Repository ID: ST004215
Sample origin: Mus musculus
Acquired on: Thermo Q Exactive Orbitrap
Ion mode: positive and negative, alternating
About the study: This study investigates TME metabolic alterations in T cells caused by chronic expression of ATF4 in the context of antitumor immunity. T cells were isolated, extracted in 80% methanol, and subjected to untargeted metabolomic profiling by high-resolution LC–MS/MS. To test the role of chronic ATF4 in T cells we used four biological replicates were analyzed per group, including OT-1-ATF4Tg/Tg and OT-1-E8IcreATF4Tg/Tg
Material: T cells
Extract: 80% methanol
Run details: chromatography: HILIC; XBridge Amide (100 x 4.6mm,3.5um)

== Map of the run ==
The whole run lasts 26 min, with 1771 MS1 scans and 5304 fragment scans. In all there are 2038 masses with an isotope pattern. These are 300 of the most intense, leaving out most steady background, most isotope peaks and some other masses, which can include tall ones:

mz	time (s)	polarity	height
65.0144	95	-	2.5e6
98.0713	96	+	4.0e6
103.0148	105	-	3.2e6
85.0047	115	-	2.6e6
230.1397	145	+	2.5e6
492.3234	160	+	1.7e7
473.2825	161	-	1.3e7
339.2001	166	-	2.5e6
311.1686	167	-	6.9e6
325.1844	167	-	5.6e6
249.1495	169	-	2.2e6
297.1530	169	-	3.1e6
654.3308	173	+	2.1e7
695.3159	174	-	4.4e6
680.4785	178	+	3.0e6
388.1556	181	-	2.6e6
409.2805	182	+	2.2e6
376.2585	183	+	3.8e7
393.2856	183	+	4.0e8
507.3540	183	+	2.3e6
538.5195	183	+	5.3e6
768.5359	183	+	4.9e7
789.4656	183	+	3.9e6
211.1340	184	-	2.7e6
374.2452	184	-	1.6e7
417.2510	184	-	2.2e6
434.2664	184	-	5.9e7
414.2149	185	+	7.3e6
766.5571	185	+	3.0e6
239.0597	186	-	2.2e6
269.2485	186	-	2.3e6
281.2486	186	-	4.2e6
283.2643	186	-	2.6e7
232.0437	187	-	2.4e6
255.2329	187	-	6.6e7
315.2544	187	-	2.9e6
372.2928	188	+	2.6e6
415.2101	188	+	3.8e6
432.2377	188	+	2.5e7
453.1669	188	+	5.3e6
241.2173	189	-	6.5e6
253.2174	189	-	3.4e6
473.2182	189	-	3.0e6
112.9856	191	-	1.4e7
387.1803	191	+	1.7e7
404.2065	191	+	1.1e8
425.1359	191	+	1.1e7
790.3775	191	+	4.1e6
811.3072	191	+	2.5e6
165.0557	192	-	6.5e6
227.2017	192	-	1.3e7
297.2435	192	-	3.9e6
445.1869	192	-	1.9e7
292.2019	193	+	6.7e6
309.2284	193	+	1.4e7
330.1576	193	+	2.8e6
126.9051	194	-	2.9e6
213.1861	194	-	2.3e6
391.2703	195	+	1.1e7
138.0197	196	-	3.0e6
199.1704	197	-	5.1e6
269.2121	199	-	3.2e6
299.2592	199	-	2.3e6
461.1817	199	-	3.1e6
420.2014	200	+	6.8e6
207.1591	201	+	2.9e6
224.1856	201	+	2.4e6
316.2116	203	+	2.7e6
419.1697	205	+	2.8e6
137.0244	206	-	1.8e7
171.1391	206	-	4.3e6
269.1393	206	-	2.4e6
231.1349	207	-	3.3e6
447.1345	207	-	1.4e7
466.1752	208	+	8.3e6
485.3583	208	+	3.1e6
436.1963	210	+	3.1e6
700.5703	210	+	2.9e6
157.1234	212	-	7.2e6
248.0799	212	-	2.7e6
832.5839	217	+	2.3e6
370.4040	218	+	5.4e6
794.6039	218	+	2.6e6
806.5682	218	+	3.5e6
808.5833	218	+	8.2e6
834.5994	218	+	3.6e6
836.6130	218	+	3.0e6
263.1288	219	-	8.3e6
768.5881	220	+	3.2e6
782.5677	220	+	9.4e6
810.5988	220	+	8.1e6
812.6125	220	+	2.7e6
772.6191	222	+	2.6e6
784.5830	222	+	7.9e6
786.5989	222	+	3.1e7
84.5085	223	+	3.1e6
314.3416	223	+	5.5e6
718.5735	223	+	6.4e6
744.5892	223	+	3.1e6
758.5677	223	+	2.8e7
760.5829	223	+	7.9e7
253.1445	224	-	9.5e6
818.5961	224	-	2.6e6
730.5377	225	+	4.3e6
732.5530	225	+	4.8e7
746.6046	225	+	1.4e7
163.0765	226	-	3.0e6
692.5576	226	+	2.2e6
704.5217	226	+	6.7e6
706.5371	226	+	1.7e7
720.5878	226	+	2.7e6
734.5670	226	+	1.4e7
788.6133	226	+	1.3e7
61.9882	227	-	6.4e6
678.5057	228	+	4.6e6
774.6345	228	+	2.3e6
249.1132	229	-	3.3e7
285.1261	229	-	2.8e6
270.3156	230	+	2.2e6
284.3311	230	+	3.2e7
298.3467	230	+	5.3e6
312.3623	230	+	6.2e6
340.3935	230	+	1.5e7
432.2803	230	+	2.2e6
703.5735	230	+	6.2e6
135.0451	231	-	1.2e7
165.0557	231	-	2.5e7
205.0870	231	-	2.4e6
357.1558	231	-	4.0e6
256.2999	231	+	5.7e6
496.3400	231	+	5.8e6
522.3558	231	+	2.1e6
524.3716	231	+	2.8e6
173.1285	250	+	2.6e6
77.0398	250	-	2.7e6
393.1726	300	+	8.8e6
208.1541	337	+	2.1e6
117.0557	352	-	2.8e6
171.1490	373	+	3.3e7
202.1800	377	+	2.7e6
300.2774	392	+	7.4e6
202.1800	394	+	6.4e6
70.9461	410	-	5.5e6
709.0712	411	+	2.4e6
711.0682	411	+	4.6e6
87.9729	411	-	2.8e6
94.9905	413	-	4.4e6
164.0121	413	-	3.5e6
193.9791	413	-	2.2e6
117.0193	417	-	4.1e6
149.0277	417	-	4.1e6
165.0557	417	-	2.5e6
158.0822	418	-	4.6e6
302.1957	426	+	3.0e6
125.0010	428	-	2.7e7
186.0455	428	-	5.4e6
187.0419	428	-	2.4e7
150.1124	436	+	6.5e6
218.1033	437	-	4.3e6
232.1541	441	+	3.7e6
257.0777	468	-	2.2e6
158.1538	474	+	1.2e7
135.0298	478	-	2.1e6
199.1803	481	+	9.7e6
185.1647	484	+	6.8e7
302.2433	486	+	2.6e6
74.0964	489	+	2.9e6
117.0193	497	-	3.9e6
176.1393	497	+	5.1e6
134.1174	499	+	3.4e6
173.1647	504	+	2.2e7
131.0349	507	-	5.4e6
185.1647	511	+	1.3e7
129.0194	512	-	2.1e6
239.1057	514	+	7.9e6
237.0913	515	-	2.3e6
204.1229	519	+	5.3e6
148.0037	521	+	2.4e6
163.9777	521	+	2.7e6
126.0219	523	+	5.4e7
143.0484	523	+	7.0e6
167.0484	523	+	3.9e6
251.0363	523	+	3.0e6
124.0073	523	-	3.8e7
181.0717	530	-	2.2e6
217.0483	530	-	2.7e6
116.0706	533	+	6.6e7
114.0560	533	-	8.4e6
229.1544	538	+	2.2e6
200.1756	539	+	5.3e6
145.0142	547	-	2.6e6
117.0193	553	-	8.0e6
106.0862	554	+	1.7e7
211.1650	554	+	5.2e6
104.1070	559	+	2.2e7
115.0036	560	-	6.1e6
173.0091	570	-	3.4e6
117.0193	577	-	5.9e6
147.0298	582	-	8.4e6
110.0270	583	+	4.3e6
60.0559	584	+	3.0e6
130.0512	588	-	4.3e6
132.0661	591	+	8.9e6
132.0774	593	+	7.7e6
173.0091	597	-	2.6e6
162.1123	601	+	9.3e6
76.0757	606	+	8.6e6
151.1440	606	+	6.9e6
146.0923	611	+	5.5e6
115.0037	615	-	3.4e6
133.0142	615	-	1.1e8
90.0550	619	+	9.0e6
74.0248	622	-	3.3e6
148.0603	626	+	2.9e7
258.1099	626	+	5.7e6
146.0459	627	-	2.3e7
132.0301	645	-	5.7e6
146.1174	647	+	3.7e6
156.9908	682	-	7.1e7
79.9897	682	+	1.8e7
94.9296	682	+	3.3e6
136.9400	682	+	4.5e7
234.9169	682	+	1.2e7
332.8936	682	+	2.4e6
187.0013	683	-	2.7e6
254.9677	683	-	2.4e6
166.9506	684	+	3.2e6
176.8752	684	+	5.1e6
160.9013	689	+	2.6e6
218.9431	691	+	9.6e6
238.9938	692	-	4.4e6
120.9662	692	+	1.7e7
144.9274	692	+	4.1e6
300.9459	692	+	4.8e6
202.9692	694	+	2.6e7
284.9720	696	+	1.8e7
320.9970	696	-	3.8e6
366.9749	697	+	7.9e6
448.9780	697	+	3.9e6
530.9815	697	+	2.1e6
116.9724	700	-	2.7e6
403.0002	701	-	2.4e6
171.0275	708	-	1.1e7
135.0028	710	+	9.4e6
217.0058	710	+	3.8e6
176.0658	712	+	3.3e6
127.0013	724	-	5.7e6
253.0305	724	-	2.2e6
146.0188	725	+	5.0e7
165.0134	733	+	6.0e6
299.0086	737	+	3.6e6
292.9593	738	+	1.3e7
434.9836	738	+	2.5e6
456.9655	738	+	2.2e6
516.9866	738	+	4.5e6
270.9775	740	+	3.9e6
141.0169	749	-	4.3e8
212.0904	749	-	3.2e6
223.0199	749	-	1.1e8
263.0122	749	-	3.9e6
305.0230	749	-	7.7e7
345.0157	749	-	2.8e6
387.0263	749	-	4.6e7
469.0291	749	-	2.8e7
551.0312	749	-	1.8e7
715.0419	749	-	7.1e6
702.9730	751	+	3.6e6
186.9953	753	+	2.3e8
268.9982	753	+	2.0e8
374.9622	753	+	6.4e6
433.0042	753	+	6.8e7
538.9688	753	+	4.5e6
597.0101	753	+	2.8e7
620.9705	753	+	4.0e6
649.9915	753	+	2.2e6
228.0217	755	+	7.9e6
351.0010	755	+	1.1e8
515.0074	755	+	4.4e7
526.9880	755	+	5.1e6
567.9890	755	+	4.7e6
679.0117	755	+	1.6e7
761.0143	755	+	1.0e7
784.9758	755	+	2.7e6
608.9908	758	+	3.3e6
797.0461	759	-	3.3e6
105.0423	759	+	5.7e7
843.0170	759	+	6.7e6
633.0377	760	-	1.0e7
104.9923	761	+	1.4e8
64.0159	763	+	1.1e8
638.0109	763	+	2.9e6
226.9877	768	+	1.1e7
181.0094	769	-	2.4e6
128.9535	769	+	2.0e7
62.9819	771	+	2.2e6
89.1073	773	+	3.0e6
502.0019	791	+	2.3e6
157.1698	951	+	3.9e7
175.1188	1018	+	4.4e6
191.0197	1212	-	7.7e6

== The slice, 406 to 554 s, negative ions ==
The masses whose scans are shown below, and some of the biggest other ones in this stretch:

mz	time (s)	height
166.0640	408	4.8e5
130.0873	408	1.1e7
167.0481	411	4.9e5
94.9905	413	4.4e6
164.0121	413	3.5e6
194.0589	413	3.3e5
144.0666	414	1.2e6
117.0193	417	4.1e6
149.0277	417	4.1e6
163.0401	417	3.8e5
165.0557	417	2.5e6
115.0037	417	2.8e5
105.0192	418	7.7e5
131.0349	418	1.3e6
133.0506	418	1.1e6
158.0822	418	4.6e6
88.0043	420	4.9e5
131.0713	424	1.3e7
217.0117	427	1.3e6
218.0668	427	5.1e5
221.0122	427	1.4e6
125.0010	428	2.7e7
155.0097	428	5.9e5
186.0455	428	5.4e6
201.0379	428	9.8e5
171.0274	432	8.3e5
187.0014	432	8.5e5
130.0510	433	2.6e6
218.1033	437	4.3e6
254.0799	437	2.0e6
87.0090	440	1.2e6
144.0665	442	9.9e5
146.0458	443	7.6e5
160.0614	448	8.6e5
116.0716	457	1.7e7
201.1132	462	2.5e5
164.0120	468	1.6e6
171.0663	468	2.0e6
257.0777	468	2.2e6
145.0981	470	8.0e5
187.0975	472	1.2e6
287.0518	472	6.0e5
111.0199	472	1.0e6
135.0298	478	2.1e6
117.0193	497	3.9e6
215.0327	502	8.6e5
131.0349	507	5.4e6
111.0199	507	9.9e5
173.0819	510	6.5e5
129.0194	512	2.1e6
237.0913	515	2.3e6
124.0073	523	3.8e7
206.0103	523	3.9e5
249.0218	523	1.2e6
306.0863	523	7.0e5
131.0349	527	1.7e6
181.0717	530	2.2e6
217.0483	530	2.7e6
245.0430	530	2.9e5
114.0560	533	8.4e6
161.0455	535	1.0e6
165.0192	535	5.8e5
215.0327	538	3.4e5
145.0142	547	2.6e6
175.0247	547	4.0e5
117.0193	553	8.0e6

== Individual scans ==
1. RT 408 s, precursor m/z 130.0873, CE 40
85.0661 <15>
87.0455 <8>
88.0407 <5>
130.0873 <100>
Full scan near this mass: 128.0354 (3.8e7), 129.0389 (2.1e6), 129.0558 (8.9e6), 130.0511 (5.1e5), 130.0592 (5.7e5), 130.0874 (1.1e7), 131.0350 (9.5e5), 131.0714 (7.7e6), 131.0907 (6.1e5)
The ion is C6H12NO2-.
Assigned peaks: 85.0661 C5H9O- | 87.0455 C4H7O2- | 88.0407 C3H6NO2- | 130.0873 C6H12NO2- precursor

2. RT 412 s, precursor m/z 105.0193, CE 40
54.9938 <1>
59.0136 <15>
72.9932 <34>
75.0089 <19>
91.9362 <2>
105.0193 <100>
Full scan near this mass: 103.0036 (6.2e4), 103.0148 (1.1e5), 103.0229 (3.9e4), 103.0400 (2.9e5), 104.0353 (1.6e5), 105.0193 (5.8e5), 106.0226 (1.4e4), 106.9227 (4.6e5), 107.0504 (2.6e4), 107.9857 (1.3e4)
The ion is C3H5O4-.
Assigned peaks: 59.0136 C2H3O2- | 72.9932 C2HO3- | 75.0089 C2H3O3- | 105.0193 C3H5O4- precursor

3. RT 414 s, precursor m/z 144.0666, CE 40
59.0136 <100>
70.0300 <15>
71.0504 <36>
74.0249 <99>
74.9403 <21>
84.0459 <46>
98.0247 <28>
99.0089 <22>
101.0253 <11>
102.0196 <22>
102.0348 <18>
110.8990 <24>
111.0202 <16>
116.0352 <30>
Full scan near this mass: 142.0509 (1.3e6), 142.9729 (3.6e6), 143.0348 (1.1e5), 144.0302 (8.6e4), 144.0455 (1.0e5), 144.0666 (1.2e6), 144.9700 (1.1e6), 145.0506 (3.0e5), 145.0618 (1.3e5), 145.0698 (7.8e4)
The ion is C6H10NO3-.
Assigned peaks: 59.0136 C2H3O2- | 70.0300 C3H4NO- | 71.0504 C4H7O- | 74.0249 C2H4NO2- | 84.0459 C4H6NO- | 98.0247 C4H4NO2- | 99.0089 C4H3O3- | 101.0253 C4H5O3- | 102.0196 C3H4NO3- | 116.0352 C4H6NO3-

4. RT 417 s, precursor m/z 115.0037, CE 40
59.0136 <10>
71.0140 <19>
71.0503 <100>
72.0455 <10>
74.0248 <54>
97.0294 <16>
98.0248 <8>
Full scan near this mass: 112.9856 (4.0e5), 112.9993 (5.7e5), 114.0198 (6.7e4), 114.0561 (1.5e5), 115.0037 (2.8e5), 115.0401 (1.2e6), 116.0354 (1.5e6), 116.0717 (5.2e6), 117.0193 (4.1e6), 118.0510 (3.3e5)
The ion is C4H3O4-. Much of the strong signal is not assigned to this ion. The spectrum may be mixed.

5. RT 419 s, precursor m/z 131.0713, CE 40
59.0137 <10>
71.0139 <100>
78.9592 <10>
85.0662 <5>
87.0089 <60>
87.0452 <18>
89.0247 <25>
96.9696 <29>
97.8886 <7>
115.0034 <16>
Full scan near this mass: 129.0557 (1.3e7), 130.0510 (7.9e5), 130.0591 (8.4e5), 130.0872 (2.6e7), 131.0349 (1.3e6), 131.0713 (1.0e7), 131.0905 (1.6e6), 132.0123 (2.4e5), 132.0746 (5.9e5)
The ion is C6H11O3-.
Assigned peaks: 59.0137 C2H3O2- | 71.0139 C3H3O2- | 85.0662 C5H9O- | 87.0089 C3H3O3- | 87.0452 C4H7O2- | 89.0247 C3H5O3-

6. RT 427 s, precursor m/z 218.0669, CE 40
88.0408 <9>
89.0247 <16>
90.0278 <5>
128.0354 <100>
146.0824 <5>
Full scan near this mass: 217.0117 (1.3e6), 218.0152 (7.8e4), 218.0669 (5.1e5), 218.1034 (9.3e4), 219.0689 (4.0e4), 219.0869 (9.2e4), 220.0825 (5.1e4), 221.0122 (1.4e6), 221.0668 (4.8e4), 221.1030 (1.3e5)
Likely formula C8H13NO6 ([M-H]-, ion C8H12NO6-). Class: Carboxylic acids and derivatives.
Chance of each structure for C8H13NO6 [M-H]-: N-lactoylglutamic acid, CC(O)C(=O)NC(CCC(=O)O)C(=O)O: 0.39 | none of these: 0.61
Assigned peaks: 88.0408 C3H6NO2- | 89.0247 C3H5O3- | 128.0354 C5H6NO3- | 146.0824 C6H12NO3-

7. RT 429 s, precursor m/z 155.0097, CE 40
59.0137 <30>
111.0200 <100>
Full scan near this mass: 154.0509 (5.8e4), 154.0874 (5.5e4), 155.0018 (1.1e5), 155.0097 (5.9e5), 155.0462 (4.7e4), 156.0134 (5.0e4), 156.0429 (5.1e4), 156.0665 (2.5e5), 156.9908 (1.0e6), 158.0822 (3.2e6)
Likely formula C5H4N2O4 ([M-H]-, ion C5H3N2O4-).
Chance of each structure for C5H4N2O4 [M-H]-: Orotic acid, O=C(O)c1cc(O)nc(O)n1: 0.34 | none of these: 0.66
Assigned peaks: 59.0137 C2H3O2- | 111.0200 C4H3N2O2-

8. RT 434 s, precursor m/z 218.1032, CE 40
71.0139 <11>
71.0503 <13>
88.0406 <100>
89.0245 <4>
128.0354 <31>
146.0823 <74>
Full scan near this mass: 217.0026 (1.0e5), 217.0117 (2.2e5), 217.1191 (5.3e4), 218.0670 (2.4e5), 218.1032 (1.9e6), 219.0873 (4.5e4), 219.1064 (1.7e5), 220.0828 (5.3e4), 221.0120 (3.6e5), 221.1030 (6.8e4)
Putatively pantothenic acid (C9H17NO5, [M-H]-): CC(C)(CO)C(O)C(=O)NCCC(=O)O. (Organic oxygen compounds / Organooxygen compounds).
Assigned peaks: 71.0139 C3H3O2- | 71.0503 C4H7O- | 88.0406 C3H6NO2- | 146.0823 C6H12NO3-

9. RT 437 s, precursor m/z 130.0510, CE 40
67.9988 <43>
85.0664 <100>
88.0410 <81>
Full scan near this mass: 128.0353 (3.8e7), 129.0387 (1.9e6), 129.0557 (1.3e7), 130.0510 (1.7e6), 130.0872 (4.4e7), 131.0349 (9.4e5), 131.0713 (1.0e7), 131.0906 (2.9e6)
Best ion formula, uncertain: C5H8NO3-. The spectrum may be mixed.

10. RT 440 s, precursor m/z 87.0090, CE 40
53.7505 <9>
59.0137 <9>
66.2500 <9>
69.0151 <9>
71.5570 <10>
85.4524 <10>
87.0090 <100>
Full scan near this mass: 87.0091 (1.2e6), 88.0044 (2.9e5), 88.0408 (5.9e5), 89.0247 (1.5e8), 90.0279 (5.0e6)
Best ion formula, uncertain: C3H3O3-. This ion alone may not settle the call.

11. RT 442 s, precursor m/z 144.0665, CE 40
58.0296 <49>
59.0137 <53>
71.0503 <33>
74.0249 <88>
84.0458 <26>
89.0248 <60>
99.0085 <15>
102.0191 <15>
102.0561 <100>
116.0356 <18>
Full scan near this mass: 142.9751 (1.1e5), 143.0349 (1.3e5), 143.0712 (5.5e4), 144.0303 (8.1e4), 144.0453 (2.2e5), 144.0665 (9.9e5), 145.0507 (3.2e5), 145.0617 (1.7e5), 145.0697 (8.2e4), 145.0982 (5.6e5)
The ion is C6H10NO3-.
Assigned peaks: 58.0296 C2H4NO- | 59.0137 C2H3O2- | 71.0503 C4H7O- | 74.0249 C2H4NO2- | 84.0458 C4H6NO- | 89.0248 C3H5O3- | 99.0085 C4H3O3- | 102.0191 C3H4NO3- | 102.0561 C4H8NO2- | 116.0356 C4H6NO3-

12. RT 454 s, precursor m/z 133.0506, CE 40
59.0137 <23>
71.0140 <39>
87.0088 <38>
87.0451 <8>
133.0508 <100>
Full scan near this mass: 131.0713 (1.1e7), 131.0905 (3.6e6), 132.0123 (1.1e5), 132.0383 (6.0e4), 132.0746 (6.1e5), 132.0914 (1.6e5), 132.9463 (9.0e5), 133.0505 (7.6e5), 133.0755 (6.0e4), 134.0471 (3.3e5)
The ion is C5H9O4-.
Assigned peaks: 59.0137 C2H3O2- | 71.0140 C3H3O2- | 87.0088 C3H3O3- | 87.0451 C4H7O2- | 133.0508 C5H9O4- precursor

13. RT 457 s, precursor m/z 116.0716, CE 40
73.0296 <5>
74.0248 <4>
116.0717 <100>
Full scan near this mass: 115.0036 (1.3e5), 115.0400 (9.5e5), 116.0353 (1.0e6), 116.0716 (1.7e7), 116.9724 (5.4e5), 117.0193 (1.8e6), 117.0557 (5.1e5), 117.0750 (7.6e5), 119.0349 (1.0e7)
The ion is C5H10NO2-. Class: Carboxylic acids and derivatives.
Assigned peaks: 73.0296 C3H5O2- | 74.0248 C2H4NO2- | 116.0717 C5H10NO2- precursor

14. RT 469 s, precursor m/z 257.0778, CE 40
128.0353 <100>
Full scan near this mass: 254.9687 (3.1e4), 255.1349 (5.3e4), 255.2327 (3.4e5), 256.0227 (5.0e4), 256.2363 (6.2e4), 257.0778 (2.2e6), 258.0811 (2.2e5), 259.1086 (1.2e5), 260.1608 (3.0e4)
The ion is C10H13N2O6-. Class: Carboxylic acids and derivatives.
Assigned peaks: 128.0353 C5H6NO3-

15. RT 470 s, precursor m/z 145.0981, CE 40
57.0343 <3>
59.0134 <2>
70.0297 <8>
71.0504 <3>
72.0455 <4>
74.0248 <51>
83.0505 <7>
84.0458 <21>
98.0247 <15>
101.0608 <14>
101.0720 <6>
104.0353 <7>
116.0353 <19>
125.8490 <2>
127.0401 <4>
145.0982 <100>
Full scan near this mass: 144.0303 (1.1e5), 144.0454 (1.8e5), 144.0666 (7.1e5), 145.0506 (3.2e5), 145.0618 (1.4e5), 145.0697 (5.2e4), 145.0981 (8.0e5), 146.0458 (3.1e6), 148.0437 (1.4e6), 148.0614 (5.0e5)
Likely formula C6H14N2O2 ([M-H]-, ion C6H13N2O2-).
Assigned peaks: 57.0343 C3H5O- | 59.0134 C2H3O2- | 70.0297 C3H4NO- | 71.0504 C4H7O- | 72.0455 C3H6NO- | 74.0248 C2H4NO2- | 83.0505 C5H7O- | 84.0458 C4H6NO- | 101.0608 C5H9O2- | 101.0720 C4H9N2O- | 145.0982 C6H13N2O2- precursor

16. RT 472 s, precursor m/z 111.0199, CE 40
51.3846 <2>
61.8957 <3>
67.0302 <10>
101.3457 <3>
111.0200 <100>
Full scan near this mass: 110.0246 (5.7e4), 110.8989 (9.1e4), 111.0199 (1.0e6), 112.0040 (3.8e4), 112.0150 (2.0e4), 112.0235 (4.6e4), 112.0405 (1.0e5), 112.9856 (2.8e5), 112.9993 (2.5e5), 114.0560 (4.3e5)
The ion is C4H3N2O2-. This scan alone may not settle the call.
Assigned peaks: 67.0302 C3H3N2- | 111.0200 C4H3N2O2- precursor

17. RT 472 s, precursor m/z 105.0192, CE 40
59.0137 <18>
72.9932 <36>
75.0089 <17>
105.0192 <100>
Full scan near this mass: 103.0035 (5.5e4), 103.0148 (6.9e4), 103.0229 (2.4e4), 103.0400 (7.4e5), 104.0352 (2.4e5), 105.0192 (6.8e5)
The ion is C3H5O4-.
Assigned peaks: 59.0137 C2H3O2- | 72.9932 C2HO3- | 75.0089 C2H3O3- | 105.0192 C3H5O4- precursor

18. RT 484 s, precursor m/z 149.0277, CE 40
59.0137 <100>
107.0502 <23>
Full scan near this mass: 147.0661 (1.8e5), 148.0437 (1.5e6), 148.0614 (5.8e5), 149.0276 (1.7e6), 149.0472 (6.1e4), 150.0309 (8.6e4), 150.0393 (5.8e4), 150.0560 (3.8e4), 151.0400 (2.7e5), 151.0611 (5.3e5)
The ion is C5H9O3S-.
Assigned peaks: 59.0137 C2H3O2-

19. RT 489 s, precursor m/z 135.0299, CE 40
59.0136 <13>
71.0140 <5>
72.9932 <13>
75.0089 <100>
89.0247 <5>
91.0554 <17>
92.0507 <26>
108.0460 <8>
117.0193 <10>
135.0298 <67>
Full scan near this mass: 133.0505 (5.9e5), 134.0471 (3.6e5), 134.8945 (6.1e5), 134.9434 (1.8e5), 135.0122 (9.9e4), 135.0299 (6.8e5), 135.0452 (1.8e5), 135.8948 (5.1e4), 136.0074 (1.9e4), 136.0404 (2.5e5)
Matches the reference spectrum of Threonic acid. Formula C4H8O5, ion [M-H]-, structure O=C(O)C(O)C(O)CO.
Assigned peaks: 59.0136 C2H3O2- acetate or sugar cross-ring ion | 71.0140 C3H3O2- | 72.9932 C2HO3- | 75.0089 C2H3O3- | 89.0247 C3H5O3- | 117.0193 C4H5O4- | 135.0298 C4H7O5- precursor

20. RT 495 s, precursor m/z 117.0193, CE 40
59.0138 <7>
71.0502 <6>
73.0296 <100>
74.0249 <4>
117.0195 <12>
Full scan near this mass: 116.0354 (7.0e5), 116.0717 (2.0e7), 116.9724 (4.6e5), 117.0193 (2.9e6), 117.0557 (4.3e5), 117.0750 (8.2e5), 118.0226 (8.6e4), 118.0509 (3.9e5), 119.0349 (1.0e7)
[M-H]- of C4H6O4, probably Succinic acid, O=C(O)CCC(=O)O.
Chance of each structure for C4H6O4 [M-H]-: Succinic acid, O=C(O)CCC(=O)O: 0.78 | none of these: 0.22
Assigned peaks: 59.0138 C2H3O2- acetate or sugar cross-ring ion | 73.0296 C3H5O2- | 117.0195 C4H5O4- precursor

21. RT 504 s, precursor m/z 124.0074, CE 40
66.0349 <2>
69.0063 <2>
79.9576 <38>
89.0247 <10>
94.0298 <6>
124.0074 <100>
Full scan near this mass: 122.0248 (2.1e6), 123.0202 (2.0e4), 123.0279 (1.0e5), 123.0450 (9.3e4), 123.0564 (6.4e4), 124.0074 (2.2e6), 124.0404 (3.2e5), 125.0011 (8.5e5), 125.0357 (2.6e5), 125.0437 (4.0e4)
Taurine, NCCS(=O)(=O)O or a close isomer (C2H7NO3S, [M-H]-).
Chance of each structure for C2H7NO3S [M-H]-: Taurine, NCCS(=O)(=O)O: 0.49 | none of these: 0.51

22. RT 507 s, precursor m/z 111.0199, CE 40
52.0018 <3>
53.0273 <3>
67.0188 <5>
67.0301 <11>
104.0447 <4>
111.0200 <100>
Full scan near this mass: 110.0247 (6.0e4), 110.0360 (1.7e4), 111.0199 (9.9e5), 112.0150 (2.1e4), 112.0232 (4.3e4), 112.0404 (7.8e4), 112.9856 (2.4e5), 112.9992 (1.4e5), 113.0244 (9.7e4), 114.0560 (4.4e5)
The ion is C4H3N2O2-.
Assigned peaks: 67.0301 C3H3N2- | 111.0200 C4H3N2O2- precursor

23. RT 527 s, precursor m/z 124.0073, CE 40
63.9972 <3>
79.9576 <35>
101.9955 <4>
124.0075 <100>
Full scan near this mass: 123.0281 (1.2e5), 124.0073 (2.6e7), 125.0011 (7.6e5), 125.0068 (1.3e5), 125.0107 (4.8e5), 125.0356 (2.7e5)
Likely formula C2H7NO3S ([M-H]-, ion C2H6NO3S-).
Chance of each structure for C2H7NO3S [M-H]-: Taurine, NCCS(=O)(=O)O: 0.48 | none of these: 0.52

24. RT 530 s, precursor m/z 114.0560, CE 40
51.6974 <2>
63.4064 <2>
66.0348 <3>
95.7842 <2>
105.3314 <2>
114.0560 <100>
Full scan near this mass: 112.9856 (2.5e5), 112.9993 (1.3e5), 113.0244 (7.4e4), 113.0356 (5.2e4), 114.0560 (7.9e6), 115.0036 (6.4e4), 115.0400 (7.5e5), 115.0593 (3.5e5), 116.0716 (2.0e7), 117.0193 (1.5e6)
The ion is C5H8NO2-. This scan alone may not settle the call.

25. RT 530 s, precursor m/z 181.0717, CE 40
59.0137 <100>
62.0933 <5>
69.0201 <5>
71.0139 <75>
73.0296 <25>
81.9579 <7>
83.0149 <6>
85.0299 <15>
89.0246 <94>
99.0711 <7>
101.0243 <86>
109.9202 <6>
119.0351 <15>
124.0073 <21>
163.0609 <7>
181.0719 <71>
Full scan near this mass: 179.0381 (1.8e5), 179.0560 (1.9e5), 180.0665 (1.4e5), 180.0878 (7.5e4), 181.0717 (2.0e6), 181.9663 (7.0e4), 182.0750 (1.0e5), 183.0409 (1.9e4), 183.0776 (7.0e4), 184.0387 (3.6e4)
Formula C6H14O6, ion [M-H]-. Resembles Mannitol (OCC(O)C(O)C(O)C(O)CO) but not peak for peak; possibly an isomer. A positional isomer or stereoisomer could give the same spectrum.
Assigned peaks: 59.0137 C2H3O2- | 71.0139 C3H3O2- | 73.0296 C3H5O2- | 85.0299 C4H5O2- | 89.0246 C3H5O3- | 101.0243 C4H5O3- | 119.0351 C4H7O4- | 163.0609 C6H11O5- | 181.0719 C6H13O6- precursor

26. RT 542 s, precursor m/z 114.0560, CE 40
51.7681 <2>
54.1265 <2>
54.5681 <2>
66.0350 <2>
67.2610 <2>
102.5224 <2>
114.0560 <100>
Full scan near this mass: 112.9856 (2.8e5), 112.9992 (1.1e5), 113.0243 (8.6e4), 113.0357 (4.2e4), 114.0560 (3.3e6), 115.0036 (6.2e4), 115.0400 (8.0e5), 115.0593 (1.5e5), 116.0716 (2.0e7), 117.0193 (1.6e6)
The ion is C5H8NO2-. This scan alone may not settle the call.

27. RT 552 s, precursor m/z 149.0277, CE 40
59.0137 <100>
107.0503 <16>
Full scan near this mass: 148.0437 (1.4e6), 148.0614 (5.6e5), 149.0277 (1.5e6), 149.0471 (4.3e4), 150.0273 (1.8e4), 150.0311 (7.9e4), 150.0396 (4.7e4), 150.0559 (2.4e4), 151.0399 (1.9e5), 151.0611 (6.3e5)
The ion is C5H9O3S-.
Assigned peaks: 59.0137 C2H3O2-

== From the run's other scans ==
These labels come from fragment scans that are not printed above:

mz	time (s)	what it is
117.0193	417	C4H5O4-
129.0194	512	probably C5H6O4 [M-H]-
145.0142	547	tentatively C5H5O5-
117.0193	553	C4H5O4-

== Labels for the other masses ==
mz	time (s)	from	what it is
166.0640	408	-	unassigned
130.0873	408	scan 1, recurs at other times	C6H12NO2- (perhaps background, or a peak's tail)
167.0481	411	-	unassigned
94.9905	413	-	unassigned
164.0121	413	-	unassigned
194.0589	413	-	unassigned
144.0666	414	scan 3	C6H10NO3-
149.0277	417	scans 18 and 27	C5H9O3S-
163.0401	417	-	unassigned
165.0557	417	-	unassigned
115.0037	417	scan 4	probably C4H3O4- (the spectrum may be mixed)
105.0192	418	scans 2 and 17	C3H5O4-
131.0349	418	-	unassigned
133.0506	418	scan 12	C5H9O4-
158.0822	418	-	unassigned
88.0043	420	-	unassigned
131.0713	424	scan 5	C6H11O3-
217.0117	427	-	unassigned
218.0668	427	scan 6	probably C8H13NO6 [M-H]-
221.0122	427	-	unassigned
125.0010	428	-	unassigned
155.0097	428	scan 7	probably C5H4N2O4 [M-H]-
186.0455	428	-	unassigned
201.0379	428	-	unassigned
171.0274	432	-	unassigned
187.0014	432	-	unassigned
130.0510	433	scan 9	tentatively C5H8NO3- (the spectrum may be mixed)
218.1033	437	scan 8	putatively pantothenic acid, C9H17NO5 [M-H]-
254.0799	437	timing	probably [M+Cl]- of the molecule that gives 218.1033 (putatively pantothenic acid)
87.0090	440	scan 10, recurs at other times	tentatively C3H3O3- (perhaps background, or a peak's tail)
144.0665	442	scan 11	C6H10NO3-
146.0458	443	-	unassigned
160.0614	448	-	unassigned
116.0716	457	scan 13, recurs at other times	C5H10NO2- (perhaps background, or a peak's tail)
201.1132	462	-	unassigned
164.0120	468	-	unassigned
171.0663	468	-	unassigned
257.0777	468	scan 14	C10H13N2O6-
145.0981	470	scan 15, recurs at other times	probably C6H14N2O2 [M-H]- (perhaps background, or a peak's tail)
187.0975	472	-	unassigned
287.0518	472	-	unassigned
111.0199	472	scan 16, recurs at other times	probably C4H3N2O2- (perhaps background, or a peak's tail)
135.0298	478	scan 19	putatively Threonic acid, C4H8O5 [M-H]-
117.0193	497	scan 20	likely Succinic acid, C4H6O4 [M-H]-
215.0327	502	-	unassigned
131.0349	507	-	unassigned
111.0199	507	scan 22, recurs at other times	C4H3N2O2- (perhaps background, or a peak's tail)
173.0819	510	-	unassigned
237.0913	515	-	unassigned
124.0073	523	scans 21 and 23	Taurine or an isomer, C2H7NO3S [M-H]-
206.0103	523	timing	probably [M-H+CH3COONa]- of the molecule that gives 124.0073 (Taurine or an isomer)
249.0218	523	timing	probably [2M-H]- of the molecule that gives 124.0073 (Taurine or an isomer)
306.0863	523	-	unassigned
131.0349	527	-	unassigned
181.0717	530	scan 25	tentatively Mannitol or an isomer, C6H14O6 [M-H]-
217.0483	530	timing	probably [M+Cl]- of the molecule that gives 181.0717 (tentatively Mannitol or an isomer)
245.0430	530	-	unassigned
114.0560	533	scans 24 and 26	probably C5H8NO2-
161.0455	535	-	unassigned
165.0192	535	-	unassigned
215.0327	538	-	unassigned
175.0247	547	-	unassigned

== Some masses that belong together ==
- At 437 s, 2 masses probably come from one molecule, putatively pantothenic acid (C9H17NO5): 218.1033 [M-H]- and 254.0799 [M+Cl]-.
- At 523 s, 3 masses probably come from one molecule, Taurine or an isomer (C2H7NO3S): 124.0073 [M-H]-, 206.0103 [M-H+CH3COONa]- and 249.0218 [2M-H]-.
- At 530 s, 2 masses probably come from one molecule, tentatively Mannitol or an isomer (C6H14O6): 181.0717 [M-H]- and 217.0483 [M+Cl]-.